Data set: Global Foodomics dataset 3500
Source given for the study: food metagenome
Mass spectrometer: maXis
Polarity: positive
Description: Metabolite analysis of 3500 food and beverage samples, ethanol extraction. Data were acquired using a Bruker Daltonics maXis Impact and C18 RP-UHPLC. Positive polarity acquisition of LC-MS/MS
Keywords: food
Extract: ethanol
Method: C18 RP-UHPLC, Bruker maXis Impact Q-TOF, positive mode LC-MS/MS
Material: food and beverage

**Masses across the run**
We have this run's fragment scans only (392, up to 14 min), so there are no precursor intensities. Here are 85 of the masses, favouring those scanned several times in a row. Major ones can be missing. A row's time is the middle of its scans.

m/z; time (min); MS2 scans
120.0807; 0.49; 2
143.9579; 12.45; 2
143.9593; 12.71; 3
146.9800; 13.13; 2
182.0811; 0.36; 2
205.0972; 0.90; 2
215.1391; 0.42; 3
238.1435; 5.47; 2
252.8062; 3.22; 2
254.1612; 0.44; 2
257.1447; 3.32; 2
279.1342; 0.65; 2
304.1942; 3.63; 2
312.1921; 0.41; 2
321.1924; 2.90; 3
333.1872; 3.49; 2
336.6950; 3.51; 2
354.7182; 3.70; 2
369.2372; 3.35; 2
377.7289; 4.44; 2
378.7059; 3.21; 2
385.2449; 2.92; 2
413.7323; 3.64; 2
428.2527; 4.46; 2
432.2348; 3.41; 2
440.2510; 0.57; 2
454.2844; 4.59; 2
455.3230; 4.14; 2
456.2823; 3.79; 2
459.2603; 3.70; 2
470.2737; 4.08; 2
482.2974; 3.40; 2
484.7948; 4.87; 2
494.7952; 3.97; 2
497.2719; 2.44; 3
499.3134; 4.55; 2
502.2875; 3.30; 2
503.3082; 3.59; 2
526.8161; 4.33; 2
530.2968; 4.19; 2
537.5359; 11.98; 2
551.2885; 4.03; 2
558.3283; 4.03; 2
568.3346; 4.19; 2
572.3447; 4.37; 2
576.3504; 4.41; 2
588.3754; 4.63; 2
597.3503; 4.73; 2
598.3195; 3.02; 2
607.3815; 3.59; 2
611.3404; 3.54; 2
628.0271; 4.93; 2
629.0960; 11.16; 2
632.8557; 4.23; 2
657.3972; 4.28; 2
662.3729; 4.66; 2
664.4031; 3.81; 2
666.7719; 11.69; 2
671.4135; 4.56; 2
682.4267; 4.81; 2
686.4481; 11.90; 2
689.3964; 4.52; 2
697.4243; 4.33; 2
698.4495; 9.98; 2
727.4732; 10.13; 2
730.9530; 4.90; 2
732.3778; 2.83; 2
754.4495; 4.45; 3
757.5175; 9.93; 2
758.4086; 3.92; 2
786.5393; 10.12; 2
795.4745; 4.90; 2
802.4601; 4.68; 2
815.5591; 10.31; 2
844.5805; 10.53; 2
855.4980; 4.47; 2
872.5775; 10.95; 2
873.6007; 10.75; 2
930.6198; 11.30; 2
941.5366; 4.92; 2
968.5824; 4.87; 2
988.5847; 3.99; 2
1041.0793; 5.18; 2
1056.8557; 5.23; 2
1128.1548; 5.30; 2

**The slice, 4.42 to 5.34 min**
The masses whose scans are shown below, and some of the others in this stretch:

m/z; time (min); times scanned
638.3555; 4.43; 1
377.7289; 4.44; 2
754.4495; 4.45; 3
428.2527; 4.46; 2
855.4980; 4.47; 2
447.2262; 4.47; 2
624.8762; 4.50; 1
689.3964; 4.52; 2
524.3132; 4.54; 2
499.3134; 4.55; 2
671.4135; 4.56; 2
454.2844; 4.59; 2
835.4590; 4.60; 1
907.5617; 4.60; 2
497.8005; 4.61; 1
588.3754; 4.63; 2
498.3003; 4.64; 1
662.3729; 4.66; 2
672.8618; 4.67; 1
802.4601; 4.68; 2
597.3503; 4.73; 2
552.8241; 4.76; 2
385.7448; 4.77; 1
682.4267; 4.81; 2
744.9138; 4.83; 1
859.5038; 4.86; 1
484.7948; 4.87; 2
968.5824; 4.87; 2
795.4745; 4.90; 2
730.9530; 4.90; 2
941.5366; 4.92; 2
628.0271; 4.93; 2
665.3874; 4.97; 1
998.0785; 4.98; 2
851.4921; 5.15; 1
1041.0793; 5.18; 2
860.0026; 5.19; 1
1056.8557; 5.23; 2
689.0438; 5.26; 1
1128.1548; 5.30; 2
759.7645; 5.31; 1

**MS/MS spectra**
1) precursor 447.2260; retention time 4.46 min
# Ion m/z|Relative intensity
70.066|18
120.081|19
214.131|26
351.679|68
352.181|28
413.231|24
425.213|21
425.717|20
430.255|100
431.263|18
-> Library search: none. No formula scored well. Small ions: 120.081 C8H10N+, 70.066 C4H8N+.

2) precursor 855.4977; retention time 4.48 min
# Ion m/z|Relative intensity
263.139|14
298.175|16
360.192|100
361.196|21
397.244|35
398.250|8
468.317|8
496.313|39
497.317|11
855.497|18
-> Tentatively CC(C)C(NC(=O)C(NC(=O)C1CCCN1C(=O)C(N)C(C)O)C(C)C)C(=O)NC(C(=O)N1CCCC1C(=O)N1CCCC1C(=O)NC(Cc1ccccc1)C(=O)O)C(C)C or a related isomer (C43H66N8O10, [M+H]+). Estimated probability 0.60. Class: Polypeptides.
Peak assignments: 263.139: C14H19N2O3+; 298.175: C14H24N3O4+; 855.497: C43H67N8O10+ (precursor)

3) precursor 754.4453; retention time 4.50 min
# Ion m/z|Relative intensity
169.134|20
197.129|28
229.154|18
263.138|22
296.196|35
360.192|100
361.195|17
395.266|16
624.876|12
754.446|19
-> Ion C39H60N7O8+, likely [M+H]+ of C39H59N7O8; structure open. Estimated probability 0.88. Class: Polypeptides.
Possible structures for C39H59N7O8 [M+H]+ (probability): CC(C)C(N)C(=O)N1CCCC1C(=O)NC(C(=O)NC(C(=O)N1CCCC1C(=O)N1CCCC1C(=O)NC(Cc1ccccc1)C(=O)O)C(C)C)C(C)C (in silico) 0.19; CC(C)C(NC(=O)C1CCCN1)C(=O)NC(C(=O)NC(C(=O)N1CCCC1C(=O)N1CCCC1C(=O)NC(Cc1ccccc1)C(=O)O)C(C)C)C(C)C (in silico) 0.03; none of these 0.78
Peak assignments: 169.134: C9H17N2O+; 197.129: C10H17N2O2+; 229.154: C11H21N2O3+; 263.138: C14H19N2O3+; 296.196: C15H26N3O3+; 754.446: C39H60N7O8+ (precursor)

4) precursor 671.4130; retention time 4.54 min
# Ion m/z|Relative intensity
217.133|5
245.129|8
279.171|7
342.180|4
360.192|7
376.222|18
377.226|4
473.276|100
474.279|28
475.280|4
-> Tentatively CC(C)CC(NC(=O)C(Cc1ccccc1)NC(=O)C1CCCN1C(=O)C1CCCN1C(=O)C(NC(=O)C(N)C(C)C)C(C)C)C(=O)O or a related isomer (C35H54N6O7, [M+H]+). Estimated probability 0.58. Class: Polypeptides.
Peak assignments: 217.133: C13H17N2O+; 245.129: C14H17N2O2+; 279.171: C15H23N2O3+; 342.180: C19H24N3O3+; 360.192: C19H26N3O4+; 376.222: C20H30N3O4+; 473.276: C25H37N4O5+

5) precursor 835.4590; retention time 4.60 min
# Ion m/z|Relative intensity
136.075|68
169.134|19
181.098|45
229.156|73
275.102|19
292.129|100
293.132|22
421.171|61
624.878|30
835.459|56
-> Best ion formula, uncertain: C39H63N8O12+. A better scan would help confirm this. Estimated probability 0.62.
Peak assignments: 136.075: C8H10NO+; 169.134: C9H17N2O+; 181.098: C9H13N2O2+; 229.156: C11H21N2O3+; 275.102: C14H15N2O4+; 835.459: C39H63N8O12+ (precursor)

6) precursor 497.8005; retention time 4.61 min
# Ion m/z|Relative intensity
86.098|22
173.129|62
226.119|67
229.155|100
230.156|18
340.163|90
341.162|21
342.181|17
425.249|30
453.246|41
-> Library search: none. No formula scored well.

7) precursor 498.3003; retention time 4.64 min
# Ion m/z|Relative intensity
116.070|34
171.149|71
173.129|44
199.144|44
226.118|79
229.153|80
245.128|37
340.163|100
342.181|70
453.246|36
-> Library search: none. No formula scored well. Small ions: 116.070 C5H10NO2+.

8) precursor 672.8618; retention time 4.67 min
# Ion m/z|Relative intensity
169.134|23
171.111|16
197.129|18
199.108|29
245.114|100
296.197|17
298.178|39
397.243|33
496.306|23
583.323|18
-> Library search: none. No formula scored well. Small ions: 169.134 C9H17N2O+.

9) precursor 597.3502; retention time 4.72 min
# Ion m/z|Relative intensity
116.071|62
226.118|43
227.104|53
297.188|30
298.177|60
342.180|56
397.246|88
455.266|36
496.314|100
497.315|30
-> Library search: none. No formula scored well. Small ions: 116.071 C5H10NO2+.

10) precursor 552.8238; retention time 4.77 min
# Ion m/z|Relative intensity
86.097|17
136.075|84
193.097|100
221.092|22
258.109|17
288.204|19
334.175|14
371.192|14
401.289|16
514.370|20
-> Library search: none. No formula scored well. Small ions: 86.097 C5H12N+.

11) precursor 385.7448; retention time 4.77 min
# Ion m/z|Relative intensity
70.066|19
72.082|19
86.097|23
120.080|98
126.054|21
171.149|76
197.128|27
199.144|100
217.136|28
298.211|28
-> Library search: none. No formula scored well. Small ions: 120.080 C8H10N+, 86.097 C5H12N+, 72.082 C4H10N+.

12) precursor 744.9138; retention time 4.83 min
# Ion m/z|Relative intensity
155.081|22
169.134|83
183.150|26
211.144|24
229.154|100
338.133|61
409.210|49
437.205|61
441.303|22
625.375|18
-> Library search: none. No formula scored well. Small ions: 169.134 C9H17N2O+.

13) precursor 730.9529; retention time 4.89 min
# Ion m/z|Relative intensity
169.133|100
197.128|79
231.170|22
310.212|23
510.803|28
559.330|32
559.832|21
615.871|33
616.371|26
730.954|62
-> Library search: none. No formula scored well.

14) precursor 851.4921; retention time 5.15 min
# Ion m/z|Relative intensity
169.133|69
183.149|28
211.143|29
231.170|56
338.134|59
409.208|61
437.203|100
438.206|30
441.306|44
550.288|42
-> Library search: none. No formula scored well.

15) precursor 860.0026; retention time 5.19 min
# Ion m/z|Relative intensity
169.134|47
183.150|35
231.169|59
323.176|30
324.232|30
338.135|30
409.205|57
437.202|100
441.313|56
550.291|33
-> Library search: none. No formula scored well. Small ions: 169.134 C9H17N2O+.

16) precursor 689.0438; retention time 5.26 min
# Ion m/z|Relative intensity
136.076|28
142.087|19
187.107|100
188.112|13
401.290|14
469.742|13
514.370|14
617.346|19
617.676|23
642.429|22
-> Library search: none. No formula scored well. Small ions: 142.087 C7H12NO2+, 136.076 C8H10NO+.

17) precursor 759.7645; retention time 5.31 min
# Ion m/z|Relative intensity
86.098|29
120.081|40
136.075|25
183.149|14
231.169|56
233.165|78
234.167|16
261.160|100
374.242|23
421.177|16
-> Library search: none. No formula scored well. Small ions: 120.081 C8H10N+.

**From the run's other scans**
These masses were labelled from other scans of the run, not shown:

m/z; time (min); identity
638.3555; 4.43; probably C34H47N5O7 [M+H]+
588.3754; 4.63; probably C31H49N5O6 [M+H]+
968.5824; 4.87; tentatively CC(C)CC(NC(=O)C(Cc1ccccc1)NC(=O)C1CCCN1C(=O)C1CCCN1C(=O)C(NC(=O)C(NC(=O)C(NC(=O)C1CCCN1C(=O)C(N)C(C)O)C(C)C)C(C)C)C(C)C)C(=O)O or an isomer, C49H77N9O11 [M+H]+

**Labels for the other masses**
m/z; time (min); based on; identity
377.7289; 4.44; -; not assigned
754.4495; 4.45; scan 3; probably C39H59N7O8 [M+H]+
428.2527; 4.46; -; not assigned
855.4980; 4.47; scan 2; tentatively CC(C)C(NC(=O)C(NC(=O)C1CCCN1C(=O)C(N)C(C)O)C(C)C)C(=O)NC(C(=O)N1CCCC1C(=O)N1CCCC1C(=O)NC(Cc1ccccc1)C(=O)O)C(C)C or an isomer, C43H66N8O10 [M+H]+
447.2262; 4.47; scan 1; not assigned
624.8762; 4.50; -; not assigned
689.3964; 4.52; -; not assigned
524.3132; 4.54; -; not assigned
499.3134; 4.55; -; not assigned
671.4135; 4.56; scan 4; tentatively CC(C)CC(NC(=O)C(Cc1ccccc1)NC(=O)C1CCCN1C(=O)C1CCCN1C(=O)C(NC(=O)C(N)C(C)C)C(C)C)C(=O)O or an isomer, C35H54N6O7 [M+H]+
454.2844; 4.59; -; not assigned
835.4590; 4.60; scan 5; tentatively C39H63N8O12+
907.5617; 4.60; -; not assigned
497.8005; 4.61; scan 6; not assigned
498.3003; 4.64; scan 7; not assigned
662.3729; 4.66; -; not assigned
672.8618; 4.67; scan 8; not assigned
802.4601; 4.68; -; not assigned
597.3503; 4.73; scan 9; not assigned
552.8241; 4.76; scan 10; not assigned
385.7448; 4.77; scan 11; not assigned
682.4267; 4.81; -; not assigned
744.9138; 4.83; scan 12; not assigned
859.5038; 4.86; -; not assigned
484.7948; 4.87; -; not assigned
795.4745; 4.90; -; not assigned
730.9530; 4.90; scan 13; not assigned
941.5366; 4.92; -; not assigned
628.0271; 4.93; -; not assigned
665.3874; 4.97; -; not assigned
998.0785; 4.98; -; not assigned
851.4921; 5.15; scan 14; not assigned
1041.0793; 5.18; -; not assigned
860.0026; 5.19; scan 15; not assigned
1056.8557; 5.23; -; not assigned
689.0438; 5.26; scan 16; not assigned
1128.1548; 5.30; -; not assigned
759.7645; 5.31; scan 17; not assigned